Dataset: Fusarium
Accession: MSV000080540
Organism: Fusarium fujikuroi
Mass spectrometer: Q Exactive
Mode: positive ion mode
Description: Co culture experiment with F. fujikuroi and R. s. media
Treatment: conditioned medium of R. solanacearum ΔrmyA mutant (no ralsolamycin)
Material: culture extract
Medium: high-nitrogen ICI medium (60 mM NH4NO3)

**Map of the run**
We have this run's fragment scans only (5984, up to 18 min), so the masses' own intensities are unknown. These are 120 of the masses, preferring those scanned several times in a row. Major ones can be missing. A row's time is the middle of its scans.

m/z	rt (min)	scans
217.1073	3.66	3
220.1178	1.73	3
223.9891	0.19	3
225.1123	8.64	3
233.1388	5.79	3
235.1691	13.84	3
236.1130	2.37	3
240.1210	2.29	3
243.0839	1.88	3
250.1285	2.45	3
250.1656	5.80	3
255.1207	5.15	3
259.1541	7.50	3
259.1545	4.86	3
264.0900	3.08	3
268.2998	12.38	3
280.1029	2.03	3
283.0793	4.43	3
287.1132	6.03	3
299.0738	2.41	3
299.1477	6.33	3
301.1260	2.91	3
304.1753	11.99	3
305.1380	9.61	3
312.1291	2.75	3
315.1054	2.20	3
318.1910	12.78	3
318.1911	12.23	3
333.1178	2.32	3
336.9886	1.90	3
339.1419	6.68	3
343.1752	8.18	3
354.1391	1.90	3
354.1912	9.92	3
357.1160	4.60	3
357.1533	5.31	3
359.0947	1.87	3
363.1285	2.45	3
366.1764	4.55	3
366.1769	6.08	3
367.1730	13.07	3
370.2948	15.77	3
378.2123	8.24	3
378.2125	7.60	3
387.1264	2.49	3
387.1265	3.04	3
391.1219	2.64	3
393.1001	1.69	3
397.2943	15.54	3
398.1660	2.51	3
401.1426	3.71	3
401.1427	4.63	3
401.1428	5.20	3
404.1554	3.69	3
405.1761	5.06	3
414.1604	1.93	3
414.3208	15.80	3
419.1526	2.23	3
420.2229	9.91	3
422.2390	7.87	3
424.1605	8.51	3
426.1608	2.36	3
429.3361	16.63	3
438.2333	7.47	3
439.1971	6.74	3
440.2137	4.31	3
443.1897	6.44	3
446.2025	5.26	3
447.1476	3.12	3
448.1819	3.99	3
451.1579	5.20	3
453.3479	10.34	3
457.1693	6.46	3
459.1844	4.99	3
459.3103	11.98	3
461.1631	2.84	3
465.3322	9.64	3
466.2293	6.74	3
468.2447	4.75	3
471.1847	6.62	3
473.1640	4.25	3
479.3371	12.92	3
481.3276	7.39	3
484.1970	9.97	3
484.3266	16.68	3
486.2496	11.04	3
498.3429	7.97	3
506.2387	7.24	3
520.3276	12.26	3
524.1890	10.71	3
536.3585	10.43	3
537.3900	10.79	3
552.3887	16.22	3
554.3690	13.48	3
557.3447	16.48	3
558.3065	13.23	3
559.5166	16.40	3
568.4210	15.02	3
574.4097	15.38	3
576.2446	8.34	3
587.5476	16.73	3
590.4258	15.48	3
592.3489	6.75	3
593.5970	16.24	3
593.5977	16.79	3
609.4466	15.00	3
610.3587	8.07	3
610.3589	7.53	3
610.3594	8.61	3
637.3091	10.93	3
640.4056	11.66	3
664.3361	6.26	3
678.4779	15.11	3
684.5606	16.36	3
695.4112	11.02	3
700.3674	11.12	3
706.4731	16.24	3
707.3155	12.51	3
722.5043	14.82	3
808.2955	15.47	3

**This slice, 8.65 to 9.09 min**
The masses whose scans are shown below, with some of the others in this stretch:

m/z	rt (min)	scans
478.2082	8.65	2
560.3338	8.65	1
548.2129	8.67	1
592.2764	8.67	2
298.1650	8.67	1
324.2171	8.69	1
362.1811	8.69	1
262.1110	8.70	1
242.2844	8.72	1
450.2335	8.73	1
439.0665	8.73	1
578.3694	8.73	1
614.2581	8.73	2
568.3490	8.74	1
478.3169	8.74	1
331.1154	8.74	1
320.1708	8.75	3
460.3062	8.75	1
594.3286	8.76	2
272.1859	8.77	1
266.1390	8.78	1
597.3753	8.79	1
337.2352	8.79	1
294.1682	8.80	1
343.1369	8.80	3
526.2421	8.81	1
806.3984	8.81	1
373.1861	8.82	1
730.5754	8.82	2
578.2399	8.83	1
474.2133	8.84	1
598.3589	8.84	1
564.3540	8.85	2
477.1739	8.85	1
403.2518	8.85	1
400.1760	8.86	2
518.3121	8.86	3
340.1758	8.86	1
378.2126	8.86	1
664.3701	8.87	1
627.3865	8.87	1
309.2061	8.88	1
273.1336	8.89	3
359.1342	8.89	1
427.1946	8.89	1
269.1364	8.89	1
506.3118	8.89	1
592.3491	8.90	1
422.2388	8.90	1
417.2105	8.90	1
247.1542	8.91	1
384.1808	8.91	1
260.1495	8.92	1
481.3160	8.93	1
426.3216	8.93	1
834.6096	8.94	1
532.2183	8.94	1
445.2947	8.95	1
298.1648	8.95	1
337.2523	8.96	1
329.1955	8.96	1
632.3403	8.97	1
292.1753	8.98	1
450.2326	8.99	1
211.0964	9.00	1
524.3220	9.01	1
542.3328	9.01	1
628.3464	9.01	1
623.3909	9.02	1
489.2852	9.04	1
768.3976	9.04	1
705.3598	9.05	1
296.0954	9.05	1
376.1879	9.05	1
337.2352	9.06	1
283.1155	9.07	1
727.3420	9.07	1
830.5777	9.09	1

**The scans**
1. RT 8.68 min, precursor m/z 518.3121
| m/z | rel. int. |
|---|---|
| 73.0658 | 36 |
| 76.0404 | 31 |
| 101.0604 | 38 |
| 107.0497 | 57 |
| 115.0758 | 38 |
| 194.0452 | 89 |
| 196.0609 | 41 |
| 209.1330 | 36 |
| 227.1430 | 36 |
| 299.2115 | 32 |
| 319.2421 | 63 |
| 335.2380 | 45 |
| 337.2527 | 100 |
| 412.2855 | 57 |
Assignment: Best ion formula, uncertain: C29H44NO7+.
Fragment ions: 73.0658: C4H9O+; 76.0404: C2H6NO2+; 101.0604: C5H9O2+; 107.0497: C7H7O+; 115.0758: C6H11O2+; 194.0452: C9H8NO4+; 196.0609: C9H10NO4+; 209.1330: C16H17+; 227.1430: C16H19O+; 319.2421: C24H31+ (loss of C5H13NO7); 335.2380: C24H31O+ (loss of C5H13NO6); 337.2527: C24H33O+ (loss of C5H11NO6); 412.2855: C26H38NO3+ (loss of C3H6O4)

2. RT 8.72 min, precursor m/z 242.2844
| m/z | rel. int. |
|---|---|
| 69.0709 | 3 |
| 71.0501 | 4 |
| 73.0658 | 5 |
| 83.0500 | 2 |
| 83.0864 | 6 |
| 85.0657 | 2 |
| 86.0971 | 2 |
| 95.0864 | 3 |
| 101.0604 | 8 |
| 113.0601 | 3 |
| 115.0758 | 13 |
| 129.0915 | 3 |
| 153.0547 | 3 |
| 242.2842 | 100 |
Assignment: Best ion formula, uncertain: C16H36N+. The call may need more than this one scan.

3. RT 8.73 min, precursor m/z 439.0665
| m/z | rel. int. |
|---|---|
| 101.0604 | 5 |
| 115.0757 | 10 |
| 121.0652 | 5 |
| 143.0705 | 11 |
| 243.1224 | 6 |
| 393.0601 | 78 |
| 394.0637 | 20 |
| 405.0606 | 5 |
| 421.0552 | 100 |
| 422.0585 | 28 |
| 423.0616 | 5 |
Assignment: Likely formula C22H14O10 ([M+H]+, ion C22H15O10+).
Fragment ions: 393.0601: C21H13O8+ (loss of CH2O2); 421.0552: C22H13O9+ (loss of H2O)

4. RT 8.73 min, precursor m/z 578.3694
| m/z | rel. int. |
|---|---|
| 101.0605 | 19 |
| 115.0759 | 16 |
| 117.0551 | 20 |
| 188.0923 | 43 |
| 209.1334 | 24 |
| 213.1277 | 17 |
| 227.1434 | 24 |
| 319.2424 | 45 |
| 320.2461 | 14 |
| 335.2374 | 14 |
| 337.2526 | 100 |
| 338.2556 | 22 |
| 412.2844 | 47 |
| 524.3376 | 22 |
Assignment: Best ion formula, uncertain: C32H52NO8+.
Fragment ions: 101.0605: C5H9O2+; 115.0759: C6H11O2+; 117.0551: C5H9O3+; 188.0923: C8H14NO4+; 209.1334: C16H17+; 213.1277: C15H17O+; 227.1434: C16H19O+; 337.2526: C24H33O+; 412.2844: C26H38NO3+ (loss of C6H14O5); 524.3376: C32H46NO5+ (loss of 3 H2O)

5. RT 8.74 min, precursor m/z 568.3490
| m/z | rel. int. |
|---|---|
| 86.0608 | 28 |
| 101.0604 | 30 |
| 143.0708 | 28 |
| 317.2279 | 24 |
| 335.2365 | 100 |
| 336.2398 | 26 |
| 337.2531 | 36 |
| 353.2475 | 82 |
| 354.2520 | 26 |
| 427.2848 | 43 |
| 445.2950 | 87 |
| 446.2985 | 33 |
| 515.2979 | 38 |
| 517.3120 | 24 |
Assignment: Best ion formula, uncertain: C30H50NO9+.

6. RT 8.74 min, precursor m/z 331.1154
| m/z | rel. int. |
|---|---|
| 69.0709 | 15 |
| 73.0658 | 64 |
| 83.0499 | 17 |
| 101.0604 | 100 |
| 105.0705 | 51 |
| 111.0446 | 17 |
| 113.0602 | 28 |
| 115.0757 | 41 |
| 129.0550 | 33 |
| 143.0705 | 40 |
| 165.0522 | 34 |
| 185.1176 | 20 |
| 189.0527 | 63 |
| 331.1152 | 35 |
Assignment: Best ion formula, uncertain: C16H20NaO6+.
Fragment ions: 69.0709: C5H9+; 73.0658: C4H9O+; 83.0499: C5H7O+; 101.0604: C5H9O2+; 105.0705: C8H9+; 111.0446: C6H7O2+; 113.0602: C6H9O2+; 115.0757: C6H11O2+; 129.0550: C6H9O3+; 165.0522: C7H10NaO3+ (loss of C9H10O3); 185.1176: C10H17O3+ (loss of C6H3NaO3); 189.0527: C9H10NaO3+ (loss of C7H10O3); 331.1152: precursor

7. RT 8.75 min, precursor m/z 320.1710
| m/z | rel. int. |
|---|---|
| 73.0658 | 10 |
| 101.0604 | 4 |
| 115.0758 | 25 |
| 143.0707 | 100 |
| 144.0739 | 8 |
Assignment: Likely formula C14H22O7 ([M+NH4]+, ion C14H26NO7+).
Fragment ions: 73.0658: C4H9O+; 101.0604: C5H9O2+; 115.0758: C6H11O2+

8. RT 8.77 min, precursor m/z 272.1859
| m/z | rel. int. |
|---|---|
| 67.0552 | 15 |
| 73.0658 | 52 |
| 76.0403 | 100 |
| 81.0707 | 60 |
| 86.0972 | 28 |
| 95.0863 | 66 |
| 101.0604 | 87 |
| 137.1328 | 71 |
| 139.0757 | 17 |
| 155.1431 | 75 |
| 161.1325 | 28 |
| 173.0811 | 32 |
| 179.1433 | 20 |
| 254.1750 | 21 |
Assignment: Tentatively the lipid FA 12:1;O amide of glycine (C14H25NO4, [M+H]+).
Fragment ions: 67.0552: C5H7+; 73.0658: C4H9O+ (loss of C10H17NO3); 76.0403: C2H6NO2+ (loss of C12H20O2); 81.0707: C6H9+ (loss of C8H17NO4); 86.0972: C5H12N+ (loss of C9H14O4); 95.0863: C7H11+ (loss of C7H15NO4); 101.0604: C5H9O2+ (loss of C9H17NO2); 137.1328: C10H17+ (loss of C4H9NO4); 139.0757: C8H11O2+ (loss of C6H15NO2); 155.1431: C10H19O+ (loss of C4H7NO3); 161.1325: C12H17+; 173.0811: C8H13O4+ (loss of C6H13N); 179.1433: C12H19O+ (loss of C2H7NO3); 254.1750: C14H24NO3+ (loss of H2O)

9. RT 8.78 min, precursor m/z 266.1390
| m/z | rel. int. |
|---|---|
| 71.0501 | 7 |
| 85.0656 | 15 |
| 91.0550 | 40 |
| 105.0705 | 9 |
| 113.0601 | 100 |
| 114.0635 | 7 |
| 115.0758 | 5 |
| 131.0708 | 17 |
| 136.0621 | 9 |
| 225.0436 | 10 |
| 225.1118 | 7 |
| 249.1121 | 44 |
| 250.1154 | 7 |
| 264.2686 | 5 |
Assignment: Likely formula C14H16O4 ([M+NH4]+, ion C14H20NO4+).
Fragment ions: 71.0501: C4H7O+ (loss of C10H13NO3); 85.0656: C5H9O+ (loss of C9H11NO3); 91.0550: C7H7+ (loss of C7H13NO4); 105.0705: C8H9+ (loss of C6H11NO4); 113.0601: C6H9O2+ (loss of C8H11NO2); 115.0758: C6H11O2+ (loss of C8H9NO2); 131.0708: C6H11O3+ (loss of C8H9NO); 225.1118: C12H17O4+ (loss of C2H3N); 249.1121: C14H17O4+ (loss of NH3)

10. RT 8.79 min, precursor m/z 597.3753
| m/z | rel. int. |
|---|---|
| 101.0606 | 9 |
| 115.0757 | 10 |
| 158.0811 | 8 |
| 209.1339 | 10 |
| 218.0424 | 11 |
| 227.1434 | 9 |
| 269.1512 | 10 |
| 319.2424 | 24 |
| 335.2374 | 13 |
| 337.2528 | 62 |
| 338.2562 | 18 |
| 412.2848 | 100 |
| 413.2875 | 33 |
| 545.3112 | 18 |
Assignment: Small ions: 101.0606 C5H9O2+. Formula: undetermined. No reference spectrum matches.

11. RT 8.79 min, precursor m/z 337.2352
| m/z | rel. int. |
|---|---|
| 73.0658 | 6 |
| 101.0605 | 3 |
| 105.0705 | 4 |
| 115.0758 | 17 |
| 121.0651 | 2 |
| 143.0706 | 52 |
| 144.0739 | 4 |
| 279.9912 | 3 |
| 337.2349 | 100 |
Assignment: Small ions: 105.0705 C8H9+, 101.0605 C5H9O2+, 73.0658 C4H9O+. Formula candidates: C20H33O4+, score 0.34. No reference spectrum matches.

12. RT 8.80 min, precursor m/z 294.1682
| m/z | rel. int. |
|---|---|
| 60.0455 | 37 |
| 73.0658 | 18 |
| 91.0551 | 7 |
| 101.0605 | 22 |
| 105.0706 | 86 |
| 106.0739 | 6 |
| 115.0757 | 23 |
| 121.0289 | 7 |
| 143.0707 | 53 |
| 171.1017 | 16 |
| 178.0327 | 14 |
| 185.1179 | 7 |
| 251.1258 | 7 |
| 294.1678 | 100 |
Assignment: Appears at about the same time as scan 8, and together they fit one molecule, C14H25NO4, as [M+H]+ there and [M+Na]+ here. Tentatively the lipid FA 12:1;O amide of glycine (C14H25NO4, [M+Na]+). This ion alone may not settle the call.
Fragment ions: 60.0455: C2H6NO+; 73.0658: C4H9O+; 91.0551: C7H7+; 101.0605: C5H9O2+ (loss of C9H16NNaO2); 105.0706: C8H9+; 115.0757: C6H11O2+ (loss of C8H14NNaO2); 121.0289: C7H5O2+; 171.1017: C9H15O3+ (loss of C5H10NNaO); 185.1179: C10H17O3+ (loss of C4H8NNaO); 251.1258: C12H20NaO4+ (loss of C2H5N); 294.1678: precursor

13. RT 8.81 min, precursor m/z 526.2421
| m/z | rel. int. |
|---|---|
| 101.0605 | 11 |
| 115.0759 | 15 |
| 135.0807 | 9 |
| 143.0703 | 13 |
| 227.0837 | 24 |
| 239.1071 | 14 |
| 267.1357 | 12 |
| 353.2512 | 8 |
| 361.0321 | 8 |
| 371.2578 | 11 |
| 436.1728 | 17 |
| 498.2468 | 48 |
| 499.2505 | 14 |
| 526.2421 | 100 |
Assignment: Best ion formula, uncertain: C27H37NNaO8+. A better scan would help confirm this.
Fragment ions: 101.0605: C5H9O2+; 115.0759: C6H11O2+; 135.0807: C9H11O+; 239.1071: C16H15O2+; 267.1357: C16H20NaO2+; 353.2512: C24H33O2+ (loss of C3H4NNaO6); 436.1728: C23H27NNaO6+ (loss of C4H10O2); 498.2468: C26H37NNaO7+ (loss of CO); 526.2421: precursor

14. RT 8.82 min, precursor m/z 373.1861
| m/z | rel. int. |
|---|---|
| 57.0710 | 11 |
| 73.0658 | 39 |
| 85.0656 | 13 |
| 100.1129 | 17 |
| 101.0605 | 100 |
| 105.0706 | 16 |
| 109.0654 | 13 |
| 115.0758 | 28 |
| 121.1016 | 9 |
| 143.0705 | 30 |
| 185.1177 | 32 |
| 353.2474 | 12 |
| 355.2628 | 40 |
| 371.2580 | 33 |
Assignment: Best ion formula, uncertain: C18H29O8+. The call may need more than this one scan.
Fragment ions: 57.0710: C4H9+; 73.0658: C4H9O+; 85.0656: C5H9O+; 101.0605: C5H9O2+; 105.0706: C8H9+; 109.0654: C7H9O+; 115.0758: C6H11O2+; 121.1016: C9H13+; 185.1177: C10H17O3+ (loss of C8H12O5)

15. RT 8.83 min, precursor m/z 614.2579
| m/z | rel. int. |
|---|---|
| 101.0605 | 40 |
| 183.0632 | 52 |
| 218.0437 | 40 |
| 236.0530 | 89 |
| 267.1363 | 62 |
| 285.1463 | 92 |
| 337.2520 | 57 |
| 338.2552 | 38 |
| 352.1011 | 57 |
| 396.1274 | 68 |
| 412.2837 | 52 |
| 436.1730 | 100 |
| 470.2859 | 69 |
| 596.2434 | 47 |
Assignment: Small ions: 101.0605 C5H9O2+. Formula: undetermined. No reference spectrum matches.

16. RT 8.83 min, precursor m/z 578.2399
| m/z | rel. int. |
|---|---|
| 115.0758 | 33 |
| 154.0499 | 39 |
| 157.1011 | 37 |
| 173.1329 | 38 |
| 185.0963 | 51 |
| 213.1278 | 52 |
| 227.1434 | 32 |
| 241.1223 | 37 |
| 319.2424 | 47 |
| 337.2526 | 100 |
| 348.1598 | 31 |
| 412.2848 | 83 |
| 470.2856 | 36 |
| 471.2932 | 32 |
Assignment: Small ions: 173.1329 C13H17+, 157.1011 C12H13+. Formula: undetermined. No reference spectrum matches.

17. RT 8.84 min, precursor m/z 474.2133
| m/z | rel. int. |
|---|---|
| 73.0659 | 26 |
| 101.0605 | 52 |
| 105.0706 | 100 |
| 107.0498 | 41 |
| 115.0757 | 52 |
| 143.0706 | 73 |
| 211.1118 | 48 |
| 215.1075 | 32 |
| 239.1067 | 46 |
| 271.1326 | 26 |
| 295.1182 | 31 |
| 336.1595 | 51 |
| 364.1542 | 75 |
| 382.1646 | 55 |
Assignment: Likely formula C25H31NO8 ([M+H]+, ion C25H32NO8+).
Fragment ions: 73.0659: C4H9O+; 101.0605: C5H9O2+; 105.0706: C8H9+; 107.0498: C7H7O+; 115.0757: C6H11O2+; 211.1118: C15H15O+; 215.1075: C14H15O2+; 239.1067: C16H15O2+; 271.1326: C17H19O3+; 295.1182: C15H19O6+ (loss of C10H13NO2); 336.1595: C21H22NO3+ (loss of C4H10O5); 364.1542: C22H22NO4+; 382.1646: C22H24NO5+ (loss of C3H8O3)

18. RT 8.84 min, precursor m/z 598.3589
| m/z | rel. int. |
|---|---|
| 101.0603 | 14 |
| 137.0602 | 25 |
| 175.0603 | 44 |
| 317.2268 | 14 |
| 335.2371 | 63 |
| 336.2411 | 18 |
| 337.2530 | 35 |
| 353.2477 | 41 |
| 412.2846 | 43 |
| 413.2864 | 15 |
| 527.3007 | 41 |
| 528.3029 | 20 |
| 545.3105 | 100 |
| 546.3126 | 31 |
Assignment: Best ion formula, uncertain: C31H52NO10+.
Fragment ions: 101.0603: C5H9O2+; 137.0602: C8H9O2+; 175.0603: C7H11O5+; 317.2268: C24H29+; 412.2846: C23H40O6+•; 527.3007: C31H43O7+; 545.3105: C31H45O8+ (loss of 2 H2O + NH3)

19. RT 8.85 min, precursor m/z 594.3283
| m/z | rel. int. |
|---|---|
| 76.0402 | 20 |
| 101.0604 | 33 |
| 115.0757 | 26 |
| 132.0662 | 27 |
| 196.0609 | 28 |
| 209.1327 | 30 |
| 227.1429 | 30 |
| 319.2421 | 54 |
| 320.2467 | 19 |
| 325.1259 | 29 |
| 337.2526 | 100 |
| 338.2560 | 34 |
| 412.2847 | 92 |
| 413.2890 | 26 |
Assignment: Small ions: 132.0662 C5H10NO3+, 101.0604 C5H9O2+, 76.0402 C2H6NO2+. Formula: undetermined. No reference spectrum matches.

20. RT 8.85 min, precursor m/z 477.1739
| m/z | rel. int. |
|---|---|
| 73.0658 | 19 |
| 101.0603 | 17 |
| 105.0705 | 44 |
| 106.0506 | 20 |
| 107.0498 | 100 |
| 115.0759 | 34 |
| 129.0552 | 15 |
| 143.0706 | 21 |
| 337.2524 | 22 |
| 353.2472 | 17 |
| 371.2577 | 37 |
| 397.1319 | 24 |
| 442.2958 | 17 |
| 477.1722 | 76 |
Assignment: Small ions: 106.0506 C3H8NO3+, 105.0705 C8H9+, 73.0658 C4H9O+. Formula: undetermined. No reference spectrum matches.

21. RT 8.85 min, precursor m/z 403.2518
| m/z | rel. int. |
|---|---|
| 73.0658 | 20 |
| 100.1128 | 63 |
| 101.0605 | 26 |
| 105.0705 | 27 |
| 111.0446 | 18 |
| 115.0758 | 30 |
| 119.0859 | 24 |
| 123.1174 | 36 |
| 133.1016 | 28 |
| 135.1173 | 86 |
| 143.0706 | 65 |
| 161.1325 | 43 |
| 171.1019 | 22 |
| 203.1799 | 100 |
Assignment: Small ions: 161.1325 C12H17+, 135.1173 C10H15+, 133.1016 C10H13+, 123.1174 C9H15+, 119.0859 C9H11+, 105.0705 C8H9+, 101.0605 C5H9O2+, 100.1128 C6H14N+, 73.0658 C4H9O+. Formula: undetermined. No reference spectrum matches.

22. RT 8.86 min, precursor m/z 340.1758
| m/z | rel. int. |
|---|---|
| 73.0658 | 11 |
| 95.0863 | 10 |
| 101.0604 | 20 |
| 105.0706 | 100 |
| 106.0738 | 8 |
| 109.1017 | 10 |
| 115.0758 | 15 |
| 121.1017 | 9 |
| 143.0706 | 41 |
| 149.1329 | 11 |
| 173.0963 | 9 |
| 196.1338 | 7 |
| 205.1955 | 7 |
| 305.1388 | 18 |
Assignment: Best ion formula, uncertain: C17H26NO6+.
Fragment ions: 73.0658: C4H9O+; 95.0863: C7H11+; 101.0604: C5H9O2+; 105.0706: C8H9+; 109.1017: C8H13+; 115.0758: C6H11O2+; 121.1017: C9H13+; 149.1329: C11H17+ (loss of C6H9NO6); 173.0963: C12H13O+ (loss of C5H13NO5); 196.1338: C11H18NO2+ (loss of C6H8O4); 205.1955: C15H25+ (loss of C2HNO6); 305.1388: C17H21O5+ (loss of H2O + NH3)

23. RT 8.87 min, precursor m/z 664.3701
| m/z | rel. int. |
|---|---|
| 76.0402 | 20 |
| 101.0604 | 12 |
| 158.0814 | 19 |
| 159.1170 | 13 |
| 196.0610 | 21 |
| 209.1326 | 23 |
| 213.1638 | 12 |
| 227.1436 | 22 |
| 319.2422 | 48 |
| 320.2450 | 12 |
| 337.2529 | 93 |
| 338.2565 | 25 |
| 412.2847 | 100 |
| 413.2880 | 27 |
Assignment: Small ions: 159.1170 C12H15+, 101.0604 C5H9O2+, 76.0402 C2H6NO2+. Formula candidates: C35H54NO11+, score 0.36. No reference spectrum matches.

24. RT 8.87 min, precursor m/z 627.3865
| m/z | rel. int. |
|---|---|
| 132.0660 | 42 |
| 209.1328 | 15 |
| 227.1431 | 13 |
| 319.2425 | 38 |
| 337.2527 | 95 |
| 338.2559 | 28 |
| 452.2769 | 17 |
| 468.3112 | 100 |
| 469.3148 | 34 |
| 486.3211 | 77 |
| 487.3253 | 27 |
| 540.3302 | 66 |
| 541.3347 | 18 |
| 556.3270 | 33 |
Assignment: Small ions: 132.0660 C5H10NO3+. Formula: undetermined. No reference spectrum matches.

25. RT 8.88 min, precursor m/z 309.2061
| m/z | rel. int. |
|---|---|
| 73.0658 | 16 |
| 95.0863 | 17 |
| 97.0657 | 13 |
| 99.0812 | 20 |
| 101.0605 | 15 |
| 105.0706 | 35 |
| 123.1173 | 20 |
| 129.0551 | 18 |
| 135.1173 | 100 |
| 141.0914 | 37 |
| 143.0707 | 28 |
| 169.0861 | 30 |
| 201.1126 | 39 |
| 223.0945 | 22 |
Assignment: Best ion formula, uncertain: C18H29O4+. This ion alone may not settle the call.
Fragment ions: 73.0658: C4H9O+; 95.0863: C7H11+; 97.0657: C6H9O+; 99.0812: C6H11O+; 101.0605: C5H9O2+; 105.0706: C8H9+; 123.1173: C9H15+ (loss of C9H14O4); 129.0551: C6H9O3+ (loss of C12H20O); 135.1173: C10H15+ (loss of C8H14O4); 141.0914: C8H13O2+ (loss of C10H16O2); 169.0861: C9H13O3+ (loss of C9H16O); 201.1126: C10H17O4+ (loss of C8H12)

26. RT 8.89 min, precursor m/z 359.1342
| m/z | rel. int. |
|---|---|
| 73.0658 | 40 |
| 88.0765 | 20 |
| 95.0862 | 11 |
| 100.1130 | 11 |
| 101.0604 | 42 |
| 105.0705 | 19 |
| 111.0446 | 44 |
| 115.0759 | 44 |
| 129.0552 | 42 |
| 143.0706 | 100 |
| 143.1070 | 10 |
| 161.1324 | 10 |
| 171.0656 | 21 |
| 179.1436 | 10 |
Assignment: Best ion formula, uncertain: C16H23O9+. The call may need more than this one scan.
Fragment ions: 73.0658: C4H9O+; 95.0862: C7H11+; 101.0604: C5H9O2+; 105.0705: C8H9+; 111.0446: C6H7O2+; 115.0759: C6H11O2+; 129.0552: C6H9O3+; 143.1070: C8H15O2+; 161.1324: C12H17+ (loss of C4H6O9); 171.0656: C8H11O4+ (loss of C8H12O5); 179.1436: C12H19O+ (loss of C4H4O8)

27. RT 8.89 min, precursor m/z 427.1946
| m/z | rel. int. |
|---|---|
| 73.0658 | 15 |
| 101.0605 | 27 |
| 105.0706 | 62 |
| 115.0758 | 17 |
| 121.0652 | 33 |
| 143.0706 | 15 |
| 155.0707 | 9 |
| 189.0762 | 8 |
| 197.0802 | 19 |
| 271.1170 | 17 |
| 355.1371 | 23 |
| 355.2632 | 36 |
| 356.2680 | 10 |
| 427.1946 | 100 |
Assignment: Small ions: 105.0706 C8H9+, 101.0605 C5H9O2+, 73.0658 C4H9O+. Formula: undetermined. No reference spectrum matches.

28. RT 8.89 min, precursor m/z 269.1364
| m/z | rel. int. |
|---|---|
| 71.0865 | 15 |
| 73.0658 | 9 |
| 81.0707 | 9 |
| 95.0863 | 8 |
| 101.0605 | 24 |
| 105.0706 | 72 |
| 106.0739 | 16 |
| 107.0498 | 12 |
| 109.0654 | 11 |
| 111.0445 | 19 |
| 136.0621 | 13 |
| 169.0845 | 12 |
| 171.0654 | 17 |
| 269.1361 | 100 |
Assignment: Best ion formula, uncertain: C12H22NaO5+. This ion alone may not settle the call.
Fragment ions: 71.0865: C5H11+ (loss of C7H11NaO5); 73.0658: C4H9O+ (loss of C8H13NaO4); 81.0707: C6H9+ (loss of C6H13NaO5); 95.0863: C7H11+ (loss of C5H11NaO5); 101.0605: C5H9O2+ (loss of C7H13NaO3); 105.0706: C8H9+; 107.0498: C7H7O+; 109.0654: C7H9O+; 111.0445: C6H7O2+; 169.0845: C7H14NaO3+ (loss of C5H8O2); 171.0654: C8H11O4+; 269.1361: precursor

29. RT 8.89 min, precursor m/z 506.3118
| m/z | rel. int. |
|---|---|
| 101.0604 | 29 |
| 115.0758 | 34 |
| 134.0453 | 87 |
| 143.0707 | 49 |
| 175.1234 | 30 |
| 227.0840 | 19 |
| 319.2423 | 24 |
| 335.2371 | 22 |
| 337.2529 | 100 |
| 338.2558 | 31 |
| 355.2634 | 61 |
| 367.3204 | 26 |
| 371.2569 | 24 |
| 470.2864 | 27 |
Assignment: Likely formula C28H43NO7 ([M+H]+, ion C28H44NO7+). Class: Steroids and steroid derivatives.
Structure candidates for C28H43NO7 [M+H]+, most likely first: 7-oxoasparaginolithocholic acid, CC(CCC(=O)NC(CC(=O)O)C(=O)O)C1CCC2C3C(=O)CC4CC(O)CCC4(C)C3CCC12C: 0.16; not listed: 0.84
Fragment ions: 101.0604: C5H9O2+; 115.0758: C6H11O2+; 134.0453: C4H8NO4+; 337.2529: C24H33O+ (loss of C4H11NO6); 355.2634: C24H35O2+ (loss of C4H9NO5)

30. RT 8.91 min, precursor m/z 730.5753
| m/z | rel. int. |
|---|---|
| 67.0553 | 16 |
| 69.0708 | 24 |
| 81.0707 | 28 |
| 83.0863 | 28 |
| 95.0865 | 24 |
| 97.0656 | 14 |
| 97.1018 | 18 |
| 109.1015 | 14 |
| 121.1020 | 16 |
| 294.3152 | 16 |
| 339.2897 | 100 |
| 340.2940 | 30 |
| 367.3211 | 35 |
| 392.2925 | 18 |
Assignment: Composition C41H81NO7P+; not identified further. Class: Glycerophospholipids.
Fragment ions: 67.0553: C5H7+; 69.0708: C5H9+; 81.0707: C6H9+; 83.0863: C6H11+; 95.0865: C7H11+; 97.0656: C6H9O+; 97.1018: C7H13+; 109.1015: C8H13+; 121.1020: C9H13+; 294.3152: C20H40N+; 339.2897: C21H39O3+; 367.3211: C23H43O3+; 392.2925: C20H43NO4P+

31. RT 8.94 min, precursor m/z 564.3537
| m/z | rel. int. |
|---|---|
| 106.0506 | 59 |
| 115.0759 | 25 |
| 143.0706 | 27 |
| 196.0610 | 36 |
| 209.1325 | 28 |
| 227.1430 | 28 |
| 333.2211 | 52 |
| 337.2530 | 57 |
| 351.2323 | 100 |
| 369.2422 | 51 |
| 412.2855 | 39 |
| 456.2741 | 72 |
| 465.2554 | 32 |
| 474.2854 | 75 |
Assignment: Likely formula C31H49NO8 ([M+H]+, ion C31H50NO8+). A better scan would help confirm this.
Fragment ions: 106.0506: C3H8NO3+; 115.0759: C6H11O2+; 196.0610: C9H10NO4+; 209.1325: C16H17+; 227.1430: C16H19O+; 337.2530: C24H33O+; 369.2422: C24H33O3+ (loss of C7H17NO5); 412.2855: C26H38NO3+ (loss of C5H12O5); 456.2741: C24H40O8+•; 474.2854: C27H40NO6+ (loss of C4H10O2)

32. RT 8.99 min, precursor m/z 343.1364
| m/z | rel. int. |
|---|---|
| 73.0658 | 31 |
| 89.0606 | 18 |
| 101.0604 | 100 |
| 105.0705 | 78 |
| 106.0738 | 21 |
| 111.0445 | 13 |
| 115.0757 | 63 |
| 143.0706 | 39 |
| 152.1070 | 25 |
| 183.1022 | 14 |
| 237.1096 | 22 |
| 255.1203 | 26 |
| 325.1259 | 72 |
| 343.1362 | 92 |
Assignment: Best ion formula, uncertain: C14H24NaO8+. This ion alone may not settle the call.
Fragment ions: 73.0658: C4H9O+; 89.0606: C4H9O2+; 101.0604: C5H9O2+; 105.0705: C8H9+; 111.0445: C6H7O2+; 115.0757: C6H11O2+; 183.1022: C10H15O3+ (loss of C4H9NaO5); 237.1096: C11H18NaO4+ (loss of C3H6O4); 255.1203: C11H20NaO5+ (loss of C3H4O3); 325.1259: C14H22NaO7+ (loss of H2O); 343.1362: precursor

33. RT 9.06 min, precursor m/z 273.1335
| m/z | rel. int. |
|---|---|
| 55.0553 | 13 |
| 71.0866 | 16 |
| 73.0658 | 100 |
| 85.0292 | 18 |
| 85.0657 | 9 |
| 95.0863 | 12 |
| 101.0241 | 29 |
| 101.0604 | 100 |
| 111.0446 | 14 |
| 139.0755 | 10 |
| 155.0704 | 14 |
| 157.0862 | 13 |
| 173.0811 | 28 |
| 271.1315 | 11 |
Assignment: Likely formula C13H20O6 ([M+H]+, ion C13H21O6+). A better scan would help confirm this.
Fragment ions: 55.0553: C4H7+; 71.0866: C5H11+; 73.0658: C4H9O+; 85.0292: C4H5O2+ (loss of C9H16O4); 85.0657: C5H9O+ (loss of C8H12O5); 95.0863: C7H11+ (loss of C6H10O6); 101.0241: C4H5O3+ (loss of C9H16O3); 101.0604: C5H9O2+ (loss of C8H12O4); 111.0446: C6H7O2+ (loss of C7H14O4); 139.0755: C8H11O2+ (loss of C5H10O4); 155.0704: C8H11O3+ (loss of C5H10O3); 157.0862: C8H13O3+ (loss of C5H8O3); 173.0811: C8H13O4+ (loss of C5H8O2)

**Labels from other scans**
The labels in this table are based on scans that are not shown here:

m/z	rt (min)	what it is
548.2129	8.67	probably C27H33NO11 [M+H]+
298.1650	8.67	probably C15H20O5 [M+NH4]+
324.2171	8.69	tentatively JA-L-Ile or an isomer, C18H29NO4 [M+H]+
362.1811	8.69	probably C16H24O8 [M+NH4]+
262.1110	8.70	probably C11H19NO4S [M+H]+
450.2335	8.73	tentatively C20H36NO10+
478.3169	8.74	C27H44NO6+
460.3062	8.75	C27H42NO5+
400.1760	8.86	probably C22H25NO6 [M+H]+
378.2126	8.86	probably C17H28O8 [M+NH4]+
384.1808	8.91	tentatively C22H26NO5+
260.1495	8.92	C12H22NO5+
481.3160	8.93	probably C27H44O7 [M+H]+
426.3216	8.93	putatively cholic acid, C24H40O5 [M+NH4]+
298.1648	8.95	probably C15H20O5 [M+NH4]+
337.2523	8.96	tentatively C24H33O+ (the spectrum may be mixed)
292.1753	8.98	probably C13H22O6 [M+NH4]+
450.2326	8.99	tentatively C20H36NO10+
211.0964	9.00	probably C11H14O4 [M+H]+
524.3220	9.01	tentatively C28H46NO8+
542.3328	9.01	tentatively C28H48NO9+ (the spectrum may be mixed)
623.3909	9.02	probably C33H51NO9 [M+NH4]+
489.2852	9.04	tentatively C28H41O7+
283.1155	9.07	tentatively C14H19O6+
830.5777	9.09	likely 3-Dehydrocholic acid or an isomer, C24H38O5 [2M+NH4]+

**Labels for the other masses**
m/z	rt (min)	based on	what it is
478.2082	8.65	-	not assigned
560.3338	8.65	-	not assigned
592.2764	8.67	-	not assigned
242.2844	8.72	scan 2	tentatively C16H36N+
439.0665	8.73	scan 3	probably C22H14O10 [M+H]+
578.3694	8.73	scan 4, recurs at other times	tentatively C32H52NO8+ (perhaps background, or a peak's tail)
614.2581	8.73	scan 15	not assigned
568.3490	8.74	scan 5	tentatively C30H50NO9+
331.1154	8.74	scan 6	tentatively C16H20NaO6+
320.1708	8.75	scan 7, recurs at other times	probably C14H22O7 [M+NH4]+ (perhaps background, or a peak's tail)
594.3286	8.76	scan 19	not assigned
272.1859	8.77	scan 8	tentatively FA 12:1;O amide of glycine, C14H25NO4 [M+H]+
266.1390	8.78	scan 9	probably C14H16O4 [M+NH4]+
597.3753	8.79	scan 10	not assigned
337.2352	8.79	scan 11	not assigned
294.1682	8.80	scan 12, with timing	probably [M+Na]+ of the molecule that gives 272.1859 (tentatively FA 12:1;O amide of glycine)
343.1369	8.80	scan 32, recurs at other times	tentatively C14H24NaO8+ (perhaps background, or a peak's tail)
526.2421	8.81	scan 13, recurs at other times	tentatively C27H37NNaO8+ (perhaps background, or a peak's tail)
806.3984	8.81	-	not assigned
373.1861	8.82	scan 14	tentatively C18H29O8+
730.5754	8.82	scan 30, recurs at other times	C41H81NO7P+ (perhaps background, or a peak's tail)
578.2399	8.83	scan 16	not assigned
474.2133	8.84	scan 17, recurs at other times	probably C25H31NO8 [M+H]+ (perhaps background, or a peak's tail)
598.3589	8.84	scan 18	tentatively C31H52NO10+
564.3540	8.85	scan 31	probably C31H49NO8 [M+H]+
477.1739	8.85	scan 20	not assigned
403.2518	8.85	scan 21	not assigned
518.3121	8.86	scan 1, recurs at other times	tentatively C29H44NO7+ (perhaps background, or a peak's tail)
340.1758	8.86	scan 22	tentatively C17H26NO6+
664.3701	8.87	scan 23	not assigned
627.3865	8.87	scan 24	not assigned
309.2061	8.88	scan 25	tentatively C18H29O4+
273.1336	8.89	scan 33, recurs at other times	probably C13H20O6 [M+H]+ (perhaps background, or a peak's tail)
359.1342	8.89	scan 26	tentatively C16H23O9+
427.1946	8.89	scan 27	not assigned
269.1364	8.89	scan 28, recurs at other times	tentatively C12H22NaO5+ (perhaps background, or a peak's tail)
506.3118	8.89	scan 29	probably C28H43NO7 [M+H]+
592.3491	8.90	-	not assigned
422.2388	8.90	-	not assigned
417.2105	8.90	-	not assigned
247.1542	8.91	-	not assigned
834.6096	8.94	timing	probably [2M+NH4]+ of the molecule that gives 426.3216 (putatively cholic acid)
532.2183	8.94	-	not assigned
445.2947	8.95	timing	probably [M+H-2H2O]+ of the molecule that gives 481.3160 (C27H44O7)
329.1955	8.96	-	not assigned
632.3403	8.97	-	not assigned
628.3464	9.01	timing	probably [M+Na]+ of the molecule that gives 623.3909 (C33H51NO9)
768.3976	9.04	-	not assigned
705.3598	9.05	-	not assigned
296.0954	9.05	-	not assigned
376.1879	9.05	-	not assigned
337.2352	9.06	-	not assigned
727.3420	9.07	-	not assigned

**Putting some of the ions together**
- At 8.77 min, 2 masses probably come from one molecule, tentatively FA 12:1;O amide of glycine (C14H25NO4): 272.1859 [M+H]+ and 294.1682 [M+Na]+.
- At 8.93 min, 2 masses probably come from one molecule, C27H44O7: 481.3160 [M+H]+ and 445.2947 [M+H-2H2O]+.
- At 8.93 min, 2 masses probably come from one molecule, putatively cholic acid (C24H40O5): 426.3216 [M+NH4]+ and 834.6096 [2M+NH4]+.
- At 9.02 min, 2 masses probably come from one molecule, C33H51NO9: 623.3909 [M+NH4]+ and 628.3464 [M+Na]+.